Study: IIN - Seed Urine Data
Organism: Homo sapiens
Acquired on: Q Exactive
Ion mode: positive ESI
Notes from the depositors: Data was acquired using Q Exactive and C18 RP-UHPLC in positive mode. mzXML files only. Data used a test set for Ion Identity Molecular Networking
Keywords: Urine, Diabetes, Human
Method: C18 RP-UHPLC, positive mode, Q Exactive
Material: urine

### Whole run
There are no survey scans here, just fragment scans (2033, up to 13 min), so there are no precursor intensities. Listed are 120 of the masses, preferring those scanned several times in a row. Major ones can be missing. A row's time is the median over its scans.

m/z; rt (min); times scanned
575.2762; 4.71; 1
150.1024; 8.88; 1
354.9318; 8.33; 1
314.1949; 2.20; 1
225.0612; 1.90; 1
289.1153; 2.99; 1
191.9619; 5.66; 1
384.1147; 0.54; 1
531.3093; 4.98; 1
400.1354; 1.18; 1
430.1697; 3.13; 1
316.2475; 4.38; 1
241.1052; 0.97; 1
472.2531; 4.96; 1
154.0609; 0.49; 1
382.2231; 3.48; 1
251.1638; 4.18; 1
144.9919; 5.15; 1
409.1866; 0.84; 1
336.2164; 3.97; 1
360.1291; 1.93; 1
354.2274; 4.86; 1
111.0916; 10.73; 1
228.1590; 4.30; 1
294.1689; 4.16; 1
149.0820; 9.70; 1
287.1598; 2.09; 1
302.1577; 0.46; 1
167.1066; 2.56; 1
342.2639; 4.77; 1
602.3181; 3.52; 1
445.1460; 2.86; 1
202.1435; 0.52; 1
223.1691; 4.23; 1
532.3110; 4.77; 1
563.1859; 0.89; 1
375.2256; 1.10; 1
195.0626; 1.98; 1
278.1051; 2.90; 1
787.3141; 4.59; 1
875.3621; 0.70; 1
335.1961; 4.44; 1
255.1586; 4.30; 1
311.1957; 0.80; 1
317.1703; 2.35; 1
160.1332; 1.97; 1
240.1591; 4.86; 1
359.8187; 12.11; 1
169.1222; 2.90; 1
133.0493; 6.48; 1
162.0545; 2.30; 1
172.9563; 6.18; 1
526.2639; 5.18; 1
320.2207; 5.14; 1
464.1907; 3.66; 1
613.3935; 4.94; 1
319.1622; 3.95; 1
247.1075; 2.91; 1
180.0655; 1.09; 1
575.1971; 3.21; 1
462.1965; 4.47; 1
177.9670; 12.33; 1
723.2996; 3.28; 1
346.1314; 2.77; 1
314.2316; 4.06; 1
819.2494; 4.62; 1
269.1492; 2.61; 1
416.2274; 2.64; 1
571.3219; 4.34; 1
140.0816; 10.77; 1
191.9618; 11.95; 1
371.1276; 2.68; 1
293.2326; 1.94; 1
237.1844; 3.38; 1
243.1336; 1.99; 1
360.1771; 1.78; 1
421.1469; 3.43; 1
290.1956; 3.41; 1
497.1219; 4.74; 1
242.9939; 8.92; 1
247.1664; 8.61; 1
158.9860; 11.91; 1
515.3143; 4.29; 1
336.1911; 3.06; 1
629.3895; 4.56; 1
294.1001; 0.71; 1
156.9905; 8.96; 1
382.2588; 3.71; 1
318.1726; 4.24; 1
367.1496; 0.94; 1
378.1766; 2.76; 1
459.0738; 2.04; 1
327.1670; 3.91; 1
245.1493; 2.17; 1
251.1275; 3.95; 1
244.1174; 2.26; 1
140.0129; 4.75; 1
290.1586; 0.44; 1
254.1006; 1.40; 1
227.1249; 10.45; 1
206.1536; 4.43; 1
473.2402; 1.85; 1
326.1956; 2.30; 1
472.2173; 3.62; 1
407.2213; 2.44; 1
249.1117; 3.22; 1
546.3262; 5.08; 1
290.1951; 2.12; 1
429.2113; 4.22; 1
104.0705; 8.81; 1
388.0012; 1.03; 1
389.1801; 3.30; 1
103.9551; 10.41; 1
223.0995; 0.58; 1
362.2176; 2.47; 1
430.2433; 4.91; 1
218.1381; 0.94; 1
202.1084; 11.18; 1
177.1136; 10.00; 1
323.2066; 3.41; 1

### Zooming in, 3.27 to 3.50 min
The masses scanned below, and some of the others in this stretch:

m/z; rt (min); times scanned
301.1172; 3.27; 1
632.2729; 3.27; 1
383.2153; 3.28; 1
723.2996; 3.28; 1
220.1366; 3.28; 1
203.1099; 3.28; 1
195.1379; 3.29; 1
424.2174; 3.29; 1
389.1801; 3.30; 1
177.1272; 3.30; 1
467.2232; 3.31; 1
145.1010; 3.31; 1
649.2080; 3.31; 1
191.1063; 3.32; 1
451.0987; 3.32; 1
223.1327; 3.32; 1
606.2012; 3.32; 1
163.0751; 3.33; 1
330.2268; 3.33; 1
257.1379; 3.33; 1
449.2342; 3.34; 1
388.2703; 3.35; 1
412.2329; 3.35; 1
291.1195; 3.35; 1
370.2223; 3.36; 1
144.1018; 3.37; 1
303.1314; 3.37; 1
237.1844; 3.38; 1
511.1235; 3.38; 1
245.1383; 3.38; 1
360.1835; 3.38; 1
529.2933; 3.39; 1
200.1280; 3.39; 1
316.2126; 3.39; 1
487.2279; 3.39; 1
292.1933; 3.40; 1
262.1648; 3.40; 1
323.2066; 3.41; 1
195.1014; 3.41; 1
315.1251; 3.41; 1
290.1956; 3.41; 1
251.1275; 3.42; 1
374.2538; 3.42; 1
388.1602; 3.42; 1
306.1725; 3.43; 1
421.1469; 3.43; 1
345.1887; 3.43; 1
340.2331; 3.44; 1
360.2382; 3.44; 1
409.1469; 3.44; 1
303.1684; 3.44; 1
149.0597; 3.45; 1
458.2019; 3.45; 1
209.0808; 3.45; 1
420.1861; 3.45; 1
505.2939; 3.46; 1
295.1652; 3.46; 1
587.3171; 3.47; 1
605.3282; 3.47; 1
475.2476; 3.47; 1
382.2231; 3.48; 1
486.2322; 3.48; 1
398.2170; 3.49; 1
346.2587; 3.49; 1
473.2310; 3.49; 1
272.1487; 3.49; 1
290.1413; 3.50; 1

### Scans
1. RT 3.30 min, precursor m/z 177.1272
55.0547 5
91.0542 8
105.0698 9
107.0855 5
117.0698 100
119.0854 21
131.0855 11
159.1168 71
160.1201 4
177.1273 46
Ion formula C12H17O+; adduct and structure open.
Fragment ions: 177.1273 C12H17O+ (precursor); 159.1168 C12H15+ (H2O lost); 131.0855 C10H11+ (C2H6O lost); 119.0854 C9H11+ (C3H6O lost); 117.0698 C9H9+ (C3H8O lost); 107.0855 C8H11+ (C4H6O lost); 105.0698 C8H9+ (C4H8O lost); 91.0542 C7H7+ (C5H10O lost); 55.0547 C4H7+

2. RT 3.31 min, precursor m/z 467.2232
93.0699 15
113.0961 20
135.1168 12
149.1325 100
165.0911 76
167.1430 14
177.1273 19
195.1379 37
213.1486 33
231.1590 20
Best ion formula, uncertain: C19H35N2O11+.
Fragment ions: 231.1590 C12H23O4+; 213.1486 C12H21O3+; 195.1379 C12H19O2+; 177.1273 C12H17O+; 167.1430 C11H19O+; 165.0911 C10H13O2+; 149.1325 C11H17+; 135.1168 C10H15+; 113.0961 C7H13O+; 93.0699 C7H9+

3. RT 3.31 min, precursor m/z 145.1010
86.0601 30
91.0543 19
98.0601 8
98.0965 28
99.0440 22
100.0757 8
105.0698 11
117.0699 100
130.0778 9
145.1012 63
Ion formula C11H13+; adduct and structure open.
Fragment ions: 145.1012 C11H13+ (precursor); 117.0699 C9H9+ (C2H4 lost); 105.0698 C8H9+ (C3H4 lost); 91.0543 C7H7+ (C4H6 lost)

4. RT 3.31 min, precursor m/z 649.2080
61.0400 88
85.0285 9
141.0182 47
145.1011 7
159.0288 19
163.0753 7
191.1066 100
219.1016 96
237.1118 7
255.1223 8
Fragments with one fitting formula: 159.0288 C6H7O5+, 145.1011 C11H13+, 85.0285 C4H5O2+. Formula candidates: C26H37N2O17+, score 0.41.

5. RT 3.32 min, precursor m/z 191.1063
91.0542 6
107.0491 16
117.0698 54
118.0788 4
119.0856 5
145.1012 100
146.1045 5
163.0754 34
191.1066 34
Ion formula C12H15O2+; adduct and structure open.
Fragment ions: 191.1066 C12H15O2+ (precursor); 163.0754 C10H11O2+ (C2H4 lost); 145.1012 C11H13+ (CH2O2 lost); 119.0856 C9H11+ (C3H4O2 lost); 117.0698 C9H9+ (C3H6O2 lost); 107.0491 C7H7O+ (C5H8O lost); 91.0542 C7H7+

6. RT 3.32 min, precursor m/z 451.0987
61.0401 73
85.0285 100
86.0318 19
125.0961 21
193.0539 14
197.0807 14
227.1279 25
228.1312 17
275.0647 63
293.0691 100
Fragments with one fitting formula: 125.0961 C8H13O+, 85.0285 C4H5O2+.

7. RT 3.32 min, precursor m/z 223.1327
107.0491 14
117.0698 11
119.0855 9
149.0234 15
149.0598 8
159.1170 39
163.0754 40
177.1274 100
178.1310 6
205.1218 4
C13H19O3+; most likely C13H18O3 as [M+H]+. No structure assigned.
Fragment ions: 205.1218 C13H17O2+ (H2O lost); 177.1274 C12H17O+ (CH2O2 lost); 163.0754 C10H11O2+ (C3H8O lost); 159.1170 C12H15+ (CH2O2 + H2O lost); 149.0598 C9H9O2+ (C4H10O lost); 119.0855 C9H11+; 117.0698 C9H9+; 107.0491 C7H7O+
Structure candidates for C13H18O3 [M+H]+, most likely first: 3-Hydroxyibuprofen, CC(CO)Cc1ccc(C(C)C(=O)O)cc1: 0.05; 2-Hydroxyibuprofen, CC(C(=O)O)c1ccc(CC(C)(C)O)cc1: 0.04; 1-Hydroxyibuprofen, CC(C(=O)O)c1ccc(C(O)C(C)C)cc1: 0.04; something else: 0.87

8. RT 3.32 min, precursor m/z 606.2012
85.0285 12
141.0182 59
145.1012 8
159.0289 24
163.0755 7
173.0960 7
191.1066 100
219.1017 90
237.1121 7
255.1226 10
C25H36NO16+; most likely C25H32O16 as [M+NH4]+. No structure assigned.
Fragment ions: 255.1226 C13H19O5+; 237.1121 C13H17O4+; 219.1017 C13H15O3+; 191.1066 C12H15O2+; 173.0960 C12H13O+; 163.0755 C10H11O2+; 159.0289 C6H7O5+; 145.1012 C11H13+; 141.0182 C6H5O4+; 85.0285 C4H5O2+

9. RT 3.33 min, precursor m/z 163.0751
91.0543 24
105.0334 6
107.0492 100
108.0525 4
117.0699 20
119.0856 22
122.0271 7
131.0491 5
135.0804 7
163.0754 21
Ion formula C10H11O2+; adduct and structure open.
Fragment ions: 163.0754 C10H11O2+ (precursor); 135.0804 C9H11O+ (CO lost); 131.0491 C9H7O+ (CH4O lost); 119.0856 C9H11+ (CO2 lost); 117.0699 C9H9+ (CH2O2 lost); 107.0492 C7H7O+ (C3H4O lost); 105.0334 C7H5O+ (C3H6O lost); 91.0543 C7H7+ (C3H4O2 lost)

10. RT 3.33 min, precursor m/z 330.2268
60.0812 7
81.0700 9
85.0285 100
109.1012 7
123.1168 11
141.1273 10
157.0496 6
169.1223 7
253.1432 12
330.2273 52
acylcarnitine; CAR 10:1;O; C17H31NO5; [M+H]+.
Fragment ions: 330.2273 C17H32NO5+ (precursor); 253.1432 C14H21O4+; 169.1223 C10H17O2+; 157.0496 C7H9O4+; 141.1273 C9H17O+; 123.1168 C9H15+; 109.1012 C8H13+; 85.0285 C4H5O2+; 81.0700 C6H9+; 60.0812 C3H10N+

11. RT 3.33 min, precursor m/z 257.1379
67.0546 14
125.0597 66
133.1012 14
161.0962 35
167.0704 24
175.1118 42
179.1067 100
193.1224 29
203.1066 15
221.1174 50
Ion formula C13H21O5+; adduct and structure open.
Fragment ions: 221.1174 C13H17O3+ (2 H2O lost); 203.1066 C13H15O2+ (3 H2O lost); 193.1224 C12H17O2+ (CH2O2 + H2O lost); 179.1067 C11H15O2+ (C2H6O3 lost); 175.1118 C12H15O+; 167.0704 C9H11O3+ (C4H10O2 lost); 161.0962 C11H13O+; 133.1012 C10H13+; 125.0597 C7H9O2+; 67.0546 C5H7+

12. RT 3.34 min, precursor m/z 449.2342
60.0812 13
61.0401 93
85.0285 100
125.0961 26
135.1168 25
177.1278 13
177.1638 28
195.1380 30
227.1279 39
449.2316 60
Fragments with one fitting formula: 135.1168 C10H15+, 125.0961 C8H13O+, 85.0285 C4H5O2+, 60.0812 C3H10N+. Often a marker: 85.0285 (the acylcarnitine marker); isomers are possible.

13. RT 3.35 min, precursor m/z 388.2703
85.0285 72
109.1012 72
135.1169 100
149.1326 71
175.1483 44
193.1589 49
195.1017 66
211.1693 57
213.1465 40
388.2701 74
Level 3: CAR 13:1;O2 | C20H37NO6 | [M+H]+.
Fragment ions: 388.2701 C20H38NO6+ (precursor); 211.1693 C13H23O2+; 195.1017 C11H15O3+; 193.1589 C13H21O+; 175.1483 C13H19+; 149.1326 C11H17+; 135.1169 C10H15+; 109.1012 C8H13+; 85.0285 C4H5O2+

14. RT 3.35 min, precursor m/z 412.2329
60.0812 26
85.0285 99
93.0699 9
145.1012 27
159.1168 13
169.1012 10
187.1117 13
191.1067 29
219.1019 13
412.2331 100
C21H34NO7+; most likely C21H33NO7 as [M+H]+. No structure assigned.
Fragment ions: 412.2331 C21H34NO7+ (precursor); 219.1019 C13H15O3+; 191.1067 C12H15O2+; 187.1117 C13H15O+; 169.1012 C13H13+; 159.1168 C12H15+; 145.1012 C11H13+; 93.0699 C7H9+; 85.0285 C4H5O2+; 60.0812 C3H10N+

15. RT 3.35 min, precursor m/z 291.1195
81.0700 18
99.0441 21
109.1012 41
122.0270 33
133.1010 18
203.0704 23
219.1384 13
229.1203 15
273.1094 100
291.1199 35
Best ion formula, uncertain: C14H20NaO5+.
Fragment ions: 291.1199 C14H20NaO5+ (precursor); 273.1094 C14H18NaO4+ (H2O lost); 229.1203 C13H18NaO2+ (CH2O3 lost); 203.0704 C12H11O3+; 133.1010 C10H13+; 109.1012 C8H13+; 99.0441 C5H7O2+; 81.0700 C6H9+

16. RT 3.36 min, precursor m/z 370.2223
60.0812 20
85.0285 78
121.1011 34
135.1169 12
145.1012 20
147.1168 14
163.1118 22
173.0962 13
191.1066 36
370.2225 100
Fragments are those of a acylcarnitine. Mass fits CAR 12:3;O2, C19H31NO6, as [M+H]+.
Fragment ions: 370.2225 C19H32NO6+ (precursor); 191.1066 C12H15O2+; 173.0962 C12H13O+; 163.1118 C11H15O+; 147.1168 C11H15+; 145.1012 C11H13+; 135.1169 C10H15+; 121.1011 C9H13+; 85.0285 C4H5O2+; 60.0812 C3H10N+

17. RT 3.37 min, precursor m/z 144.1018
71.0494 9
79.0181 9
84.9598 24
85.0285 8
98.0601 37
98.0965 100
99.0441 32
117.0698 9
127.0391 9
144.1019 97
Ion formula C7H14NO2+; adduct and structure open.
Fragment ions: 144.1019 C7H14NO2+ (precursor); 99.0441 C5H7O2+ (C2H7N lost); 98.0965 C6H12N+ (CH2O2 lost); 98.0601 C5H8NO+ (C2H6O lost); 85.0285 C4H5O2+ (C3H9N lost); 79.0181 C5H3O+; 71.0494 C4H7O+ (C3H7NO lost)

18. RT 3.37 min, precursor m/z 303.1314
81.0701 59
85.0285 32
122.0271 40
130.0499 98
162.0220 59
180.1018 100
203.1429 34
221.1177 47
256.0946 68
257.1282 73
Best ion formula, uncertain: C16H19N2O4+.
Fragment ions: 257.1282 C15H17N2O2+ (CH2O2 lost); 221.1177 C13H17O3+ (C3H2N2O lost); 203.1429 C14H19O+ (C2N2O3 lost); 180.1018 C10H14NO2+; 130.0499 C5H8NO3+; 85.0285 C4H5O2+; 81.0701 C6H9+

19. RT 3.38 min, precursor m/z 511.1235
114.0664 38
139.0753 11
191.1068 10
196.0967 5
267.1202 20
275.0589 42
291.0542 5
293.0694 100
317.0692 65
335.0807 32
Not annotated.

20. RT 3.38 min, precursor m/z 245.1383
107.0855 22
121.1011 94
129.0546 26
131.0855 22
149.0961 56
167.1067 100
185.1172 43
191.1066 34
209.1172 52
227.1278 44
Ion formula C12H21O5+; adduct and structure open.
Fragment ions: 227.1278 C12H19O4+ (H2O lost); 209.1172 C12H17O3+ (2 H2O lost); 191.1066 C12H15O2+ (3 H2O lost); 185.1172 C10H17O3+ (C2H4O2 lost); 167.1067 C10H15O2+ (C2H6O3 lost); 149.0961 C10H13O+; 131.0855 C10H11+; 129.0546 C6H9O3+; 121.1011 C9H13+; 107.0855 C8H11+

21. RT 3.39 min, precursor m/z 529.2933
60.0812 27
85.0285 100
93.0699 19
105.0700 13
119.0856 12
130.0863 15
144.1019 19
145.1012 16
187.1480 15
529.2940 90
Formula candidates: C26H45N2O7S+, score 0.61. Under C26H45N2O7S+: fragment formulas: 187.1480 C14H19+, 145.1012 C11H13+, 144.1019 C7H14NO2+, 130.0863 C6H12NO2+, 119.0856 C9H11+, 105.0700 C8H9+, 93.0699 C7H9+, 85.0285 C4H5O2+, 60.0812 C3H10N+.

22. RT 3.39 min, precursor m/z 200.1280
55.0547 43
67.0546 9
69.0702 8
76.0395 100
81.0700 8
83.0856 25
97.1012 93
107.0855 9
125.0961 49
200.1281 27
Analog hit: 3-hydroxynonanoyl glycine | CCCCCCC(O)CC(=O)NCC(=O)O | [M+H-H2O]+ | delta -14.0157 | -CH2. Ion formula C10H18NO3+. Treat the relationship as a lead only.
Fragment ions: 200.1281 C10H18NO3+ (precursor); 125.0961 C8H13O+ (C2H5NO2 lost); 107.0855 C8H11+ (C2H7NO3 lost); 97.1012 C7H13+; 83.0856 C6H11+; 81.0700 C6H9+; 76.0395 C2H6NO2+; 69.0702 C5H9+; 67.0546 C5H7+; 55.0547 C4H7+

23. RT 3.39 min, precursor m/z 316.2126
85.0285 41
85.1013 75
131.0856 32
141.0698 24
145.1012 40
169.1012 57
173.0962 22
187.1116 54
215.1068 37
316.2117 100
acylcarnitine; CAR 9:1;O; C16H29NO5; [M+H]+. Only the carbons, unsaturation and extra oxygens of the chain are known.
Fragment ions: 316.2117 C16H30NO5+ (precursor); 187.1116 C13H15O+; 173.0962 C12H13O+; 169.1012 C13H13+; 145.1012 C11H13+; 141.0698 C11H9+; 131.0856 C10H11+; 85.1013 C6H13+; 85.0285 C4H5O2+

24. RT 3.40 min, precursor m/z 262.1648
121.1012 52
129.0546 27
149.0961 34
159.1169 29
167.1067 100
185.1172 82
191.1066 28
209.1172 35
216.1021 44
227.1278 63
C12H24NO5+; most likely C12H20O5 as [M+NH4]+. No structure assigned.
Fragment ions: 227.1278 C12H19O4+ (H2O + NH3 lost); 209.1172 C12H17O3+ (2 H2O + NH3 lost); 191.1066 C12H15O2+; 185.1172 C10H17O3+ (C2H7NO2 lost); 167.1067 C10H15O2+; 149.0961 C10H13O+; 129.0546 C6H9O3+; 121.1012 C9H13+

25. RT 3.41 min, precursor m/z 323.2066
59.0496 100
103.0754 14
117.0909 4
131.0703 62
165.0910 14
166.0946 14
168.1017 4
C15H31O7+; most likely C15H30O7 as [M+H]+. No structure assigned.
Fragment ions: 165.0910 C10H13O2+; 131.0703 C6H11O3+; 117.0909 C6H13O2+; 103.0754 C5H11O2+; 59.0496 C3H7O+
Structure candidates for C15H30O7 [M+H]+, most likely first: CC(O)COC(C)COC(C)COC(C)COC(C)C(=O)O (in silico): 0.16; CC(O)COC(C)COC(C)COC(C)COCCC(=O)O: 0.03; something else: 0.81

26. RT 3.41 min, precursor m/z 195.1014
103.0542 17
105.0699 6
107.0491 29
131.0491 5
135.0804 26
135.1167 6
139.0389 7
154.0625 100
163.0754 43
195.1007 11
[M+H]+, C11H14O3, COc1cc(CC=C)cc(OC)c1O, 4-Allyl-2,6-dimethoxyphenol [level 2].
Fragment ions: 195.1007 C11H15O3+ (precursor); 163.0754 C10H11O2+ (CH4O lost); 154.0625 C8H10O3+•; 139.0389 C7H7O3+ (C4H8 lost); 135.0804 C9H11O+ (C2H4O2 lost); 131.0491 C9H7O+; 107.0491 C7H7O+ hydroxybenzyl; 105.0699 C8H9+ (C3H6O3 lost); 103.0542 C8H7+ (C3H8O3 lost)

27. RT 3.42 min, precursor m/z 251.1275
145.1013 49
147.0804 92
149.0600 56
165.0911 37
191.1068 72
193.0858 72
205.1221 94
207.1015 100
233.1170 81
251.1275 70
Level 3: related to the [M+H-H2O]+ ion of artemisinin, CC1CCC2C(C)C(=O)OC3OC4(C)CCC1C32OO4, with -CH2 (-14.0157 Da). Ion formula C14H19O4+. The link is tentative.
Fragment ions: 251.1275 C14H19O4+ (precursor); 233.1170 C14H17O3+ (H2O lost); 207.1015 C12H15O3+ (C2H4O lost); 205.1221 C13H17O2+ (CH2O2 lost); 193.0858 C11H13O3+ (C3H6O lost); 191.1068 C12H15O2+ (C2H4O2 lost); 165.0911 C10H13O2+ (C4H6O2 lost); 147.0804 C10H11O+; 145.1013 C11H13+

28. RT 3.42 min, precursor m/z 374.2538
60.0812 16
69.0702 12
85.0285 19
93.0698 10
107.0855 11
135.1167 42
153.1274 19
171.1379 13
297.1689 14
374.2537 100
[M+H]+ of CAR 12:1;O2, C19H35NO6 (rule-based lipid annotation). The places of the oxygens and of any double bond are not determined.
Fragment ions: 374.2537 C19H36NO6+ (precursor); 297.1689 C16H25O5+; 171.1379 C10H19O2+; 153.1274 C10H17O+; 135.1167 C10H15+; 107.0855 C8H11+; 93.0698 C7H9+; 85.0285 C4H5O2+; 69.0702 C5H9+; 60.0812 C3H10N+

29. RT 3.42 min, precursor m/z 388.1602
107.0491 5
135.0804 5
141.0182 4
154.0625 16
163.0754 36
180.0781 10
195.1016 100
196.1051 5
C17H26NO9+; most likely C17H22O9 as [M+NH4]+. No structure assigned.
Fragment ions: 195.1016 C11H15O3+; 163.0754 C10H11O2+; 154.0625 C8H10O3+•; 141.0182 C6H5O4+; 135.0804 C9H11O+; 107.0491 C7H7O+
Structure candidates for C17H22O9 [M+NH4]+, most likely first: C=CCc1cc(OC)c(OC2OC(C(=O)O)C(O)C(O)C2O)c(OC)c1 (in silico): 0.16; C=CCc1cc(OC)c(OC)c(OC2OC(C(=O)O)C(O)C(O)C2O)c1 (in silico): 0.04; something else: 0.80

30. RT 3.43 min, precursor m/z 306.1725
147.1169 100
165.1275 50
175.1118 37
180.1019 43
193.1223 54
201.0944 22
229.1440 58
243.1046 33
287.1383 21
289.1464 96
Level 4: C14H28NO4S+.
Fragment ions: 289.1464 C14H25O4S+ (NH3 lost); 243.1046 C12H19O3S+; 229.1440 C12H21O4+ (C2H7NS lost); 201.0944 C10H17O2S+; 193.1223 C12H17O2+; 175.1118 C12H15O+; 165.1275 C11H17O+; 147.1169 C11H15+

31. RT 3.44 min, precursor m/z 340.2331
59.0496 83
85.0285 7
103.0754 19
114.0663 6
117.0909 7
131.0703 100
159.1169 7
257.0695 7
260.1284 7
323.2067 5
Appears at about the same time as scan 25, and the two masses fit one molecule, C15H30O7, as [M+H]+ there and [M+NH4]+ here. That would make the ion C15H34NO7+.
Fragment ions: 323.2067 C15H31O7+ (NH3 lost); 159.1169 C12H15+; 131.0703 C6H11O3+; 117.0909 C6H13O2+; 103.0754 C5H11O2+; 85.0285 C4H5O2+; 59.0496 C3H7O+
Structure candidates for C15H30O7 [M+NH4]+, most likely first: CC(O)COC(C)COC(C)COC(C)COC(C)C(=O)O (in silico): 0.17; something else: 0.83

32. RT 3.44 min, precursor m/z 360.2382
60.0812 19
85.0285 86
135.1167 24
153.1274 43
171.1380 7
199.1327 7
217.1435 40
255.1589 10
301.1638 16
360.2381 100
Lipid: CAR 11:1;O2 (C18H33NO6, [M+H]+).
Fragment ions: 360.2381 C18H34NO6+ (precursor); 301.1638 C15H25O6+ (C3H9N lost); 255.1589 C14H23O4+; 217.1435 C11H21O4+; 199.1327 C11H19O3+; 171.1380 C10H19O2+; 153.1274 C10H17O+; 135.1167 C10H15+; 85.0285 C4H5O2+; 60.0812 C3H10N+

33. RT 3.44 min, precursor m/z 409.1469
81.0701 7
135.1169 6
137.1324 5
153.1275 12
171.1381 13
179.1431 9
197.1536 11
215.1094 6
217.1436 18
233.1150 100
C18H26NaO9+; most likely C18H26O9 as [M+Na]+. No structure assigned. This ion alone may not settle the call.
Fragment ions: 233.1150 C12H18NaO3+; 217.1436 C11H21O4+; 197.1536 C12H21O2+; 179.1431 C12H19O+; 171.1381 C10H19O2+; 153.1275 C10H17O+; 137.1324 C10H17+; 135.1169 C10H15+; 81.0701 C6H9+

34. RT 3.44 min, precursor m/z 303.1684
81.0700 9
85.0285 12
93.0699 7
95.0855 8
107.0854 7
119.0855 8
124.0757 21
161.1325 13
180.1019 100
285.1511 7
Fragments with one fitting formula: 161.1325 C12H17+, 124.0757 C7H10NO+, 119.0855 C9H11+, 107.0854 C8H11+, 95.0855 C7H11+, 93.0699 C7H9+, 85.0285 C4H5O2+, 81.0700 C6H9+.

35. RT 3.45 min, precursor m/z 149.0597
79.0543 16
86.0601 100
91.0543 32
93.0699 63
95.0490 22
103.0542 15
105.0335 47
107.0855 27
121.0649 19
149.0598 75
Ion formula C9H9O2+; adduct and structure open.
Fragment ions: 149.0598 C9H9O2+ (precursor); 121.0649 C8H9O+ (CO lost); 105.0335 C7H5O+ (C2H4O lost); 103.0542 C8H7+ (CH2O2 lost); 95.0490 C6H7O+ (C3H2O lost); 93.0699 C7H9+ (C2O2 lost); 91.0543 C7H7+ (C2H2O2 lost); 79.0543 C6H7+ (C3H2O2 lost)

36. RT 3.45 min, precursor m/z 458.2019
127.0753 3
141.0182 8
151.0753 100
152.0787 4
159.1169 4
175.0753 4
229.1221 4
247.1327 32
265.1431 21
C21H32NO10+; most likely C21H28O10 as [M+NH4]+. No structure assigned.
Fragment ions: 265.1431 C15H21O4+; 247.1327 C15H19O3+; 175.0753 C11H11O2+; 151.0753 C9H11O2+; 141.0182 C6H5O4+
Structure candidates for C21H28O10 [M+NH4]+, most likely first: gamma-CEHC glucuronide, Cc1c(OC2OC(C(=O)O)C(O)C(O)C2O)cc2c(c1C)OC(C)(CCC(=O)O)CC2: 0.45; something else: 0.55

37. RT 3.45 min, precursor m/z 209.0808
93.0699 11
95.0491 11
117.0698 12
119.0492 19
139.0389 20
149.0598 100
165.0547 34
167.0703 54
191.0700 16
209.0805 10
Ion formula C11H13O4+; adduct and structure open.
Fragment ions: 209.0805 C11H13O4+ (precursor); 191.0700 C11H11O3+ (H2O lost); 167.0703 C9H11O3+ (C2H2O lost); 165.0547 C9H9O3+ (C2H4O lost); 149.0598 C9H9O2+ (C2H4O2 lost); 139.0389 C7H7O3+ (C4H6O lost); 119.0492 C8H7O+ (C3H6O3 lost); 117.0698 C9H9+ (C2H4O4 lost); 95.0491 C6H7O+; 93.0699 C7H9+

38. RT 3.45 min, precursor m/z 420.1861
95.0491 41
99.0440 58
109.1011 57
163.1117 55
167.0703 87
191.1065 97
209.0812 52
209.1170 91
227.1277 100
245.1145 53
C18H30NO10+; most likely C18H26O10 as [M+NH4]+. No structure assigned.
Fragment ions: 227.1277 C12H19O4+; 209.1170 C12H17O3+; 209.0812 C11H13O4+; 191.1065 C12H15O2+; 167.0703 C9H11O3+; 163.1117 C11H15O+; 109.1011 C8H13+; 99.0440 C5H7O2+; 95.0491 C6H7O+

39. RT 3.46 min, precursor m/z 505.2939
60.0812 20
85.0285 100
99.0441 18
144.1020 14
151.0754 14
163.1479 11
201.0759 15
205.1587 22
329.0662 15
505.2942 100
Fragments with one fitting formula: 163.1479 C12H19+, 144.1020 C7H14NO2+, 99.0441 C5H7O2+, 85.0285 C4H5O2+, 60.0812 C3H10N+. Often a marker: 85.0285 (the acylcarnitine marker); isomers are possible. Formula candidates: C24H45N2O7S+, score 0.17.

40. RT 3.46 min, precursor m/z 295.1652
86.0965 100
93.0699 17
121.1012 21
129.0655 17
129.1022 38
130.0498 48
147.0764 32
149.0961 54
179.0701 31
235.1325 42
C15H23N2O4+; most likely C15H22N2O4 as [M+H]+. No structure assigned. A better scan would help confirm this.
Fragment ions: 235.1325 C14H19O3+ (CH4N2O lost); 179.0701 C10H11O3+; 149.0961 C10H13O+; 147.0764 C5H11N2O3+; 130.0498 C5H8NO3+; 129.1022 C6H13N2O+; 129.0655 C5H9N2O2+; 121.1012 C9H13+; 93.0699 C7H9+; 86.0965 C5H12N+

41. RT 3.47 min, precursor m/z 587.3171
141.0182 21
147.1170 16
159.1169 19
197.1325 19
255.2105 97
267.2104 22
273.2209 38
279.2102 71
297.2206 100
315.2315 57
Fragments with one fitting formula: 159.1169 C12H15+, 147.1170 C11H15+, 141.0182 C6H5O4+. Formula candidates: C28H47N2O11+, score 0.32.

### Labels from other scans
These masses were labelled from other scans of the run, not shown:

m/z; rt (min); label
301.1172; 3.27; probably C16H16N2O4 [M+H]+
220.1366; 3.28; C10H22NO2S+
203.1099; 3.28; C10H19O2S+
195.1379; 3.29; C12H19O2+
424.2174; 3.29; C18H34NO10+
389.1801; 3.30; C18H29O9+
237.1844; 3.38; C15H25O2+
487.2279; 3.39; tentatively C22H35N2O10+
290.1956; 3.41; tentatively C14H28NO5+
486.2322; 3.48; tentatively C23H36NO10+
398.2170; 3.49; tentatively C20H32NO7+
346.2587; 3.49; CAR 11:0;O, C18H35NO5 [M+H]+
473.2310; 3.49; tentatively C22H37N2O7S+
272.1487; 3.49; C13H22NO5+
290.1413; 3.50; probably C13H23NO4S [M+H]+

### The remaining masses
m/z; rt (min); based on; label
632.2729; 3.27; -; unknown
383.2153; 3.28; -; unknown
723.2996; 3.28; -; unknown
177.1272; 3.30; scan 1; C12H17O+
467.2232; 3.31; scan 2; tentatively C19H35N2O11+
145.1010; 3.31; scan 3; C11H13+
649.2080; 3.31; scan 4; unknown
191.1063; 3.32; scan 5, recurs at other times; C12H15O2+ (perhaps background, or a peak's tail)
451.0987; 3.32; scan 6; unknown
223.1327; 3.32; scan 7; probably C13H18O3 [M+H]+
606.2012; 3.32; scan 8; probably C25H32O16 [M+NH4]+
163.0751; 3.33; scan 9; C10H11O2+
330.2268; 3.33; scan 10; CAR 10:1;O, C17H31NO5 [M+H]+
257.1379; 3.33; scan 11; C13H21O5+
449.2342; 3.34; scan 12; unknown
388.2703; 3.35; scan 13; CAR 13:1;O2, C20H37NO6 [M+H]+
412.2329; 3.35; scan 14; probably C21H33NO7 [M+H]+
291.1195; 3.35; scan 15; tentatively C14H20NaO5+
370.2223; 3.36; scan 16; CAR 12:3;O2, C19H31NO6 [M+H]+
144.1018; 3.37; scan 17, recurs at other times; C7H14NO2+ (perhaps background, or a peak's tail)
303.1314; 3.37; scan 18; tentatively C16H19N2O4+
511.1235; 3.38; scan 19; unknown
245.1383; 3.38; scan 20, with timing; probably [M+H]+ of the molecule that gives 262.1648 (C12H20O5)
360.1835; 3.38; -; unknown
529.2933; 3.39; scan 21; unknown
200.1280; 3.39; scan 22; C10H18NO3+
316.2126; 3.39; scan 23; CAR 9:1;O, C16H29NO5 [M+H]+
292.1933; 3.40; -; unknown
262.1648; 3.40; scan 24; probably C12H20O5 [M+NH4]+
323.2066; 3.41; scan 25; probably C15H30O7 [M+H]+
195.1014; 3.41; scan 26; putatively 4-Allyl-2,6-dimethoxyphenol, C11H14O3 [M+H]+
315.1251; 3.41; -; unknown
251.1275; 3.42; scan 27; C14H19O4+
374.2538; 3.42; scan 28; CAR 12:1;O2, C19H35NO6 [M+H]+
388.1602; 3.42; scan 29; probably C17H22O9 [M+NH4]+
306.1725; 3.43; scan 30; C14H28NO4S+
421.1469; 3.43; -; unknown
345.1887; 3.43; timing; probably [M+Na]+ of the molecule that gives 323.2066 (C15H30O7)
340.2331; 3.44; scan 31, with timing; probably [M+NH4]+ of the molecule that gives 323.2066 (C15H30O7)
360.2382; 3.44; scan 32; CAR 11:1;O2, C18H33NO6 [M+H]+
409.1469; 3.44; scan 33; probably C18H26O9 [M+Na]+
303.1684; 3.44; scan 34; unknown
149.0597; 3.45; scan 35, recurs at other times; C9H9O2+ (perhaps background, or a peak's tail)
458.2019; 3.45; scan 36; probably C21H28O10 [M+NH4]+
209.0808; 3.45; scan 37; C11H13O4+
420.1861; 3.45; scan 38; probably C18H26O10 [M+NH4]+
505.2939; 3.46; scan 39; unknown
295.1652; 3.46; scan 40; probably C15H22N2O4 [M+H]+
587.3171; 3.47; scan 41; unknown
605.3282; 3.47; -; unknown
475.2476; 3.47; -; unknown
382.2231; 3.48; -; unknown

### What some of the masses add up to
- At 3.40 min, 2 masses probably come from one molecule, C12H20O5: 262.1648 [M+NH4]+ and 245.1383 [M+H]+.
- At 3.41 min, 3 masses probably come from one molecule, C15H30O7: 323.2066 [M+H]+, 345.1887 [M+Na]+ and 340.2331 [M+NH4]+.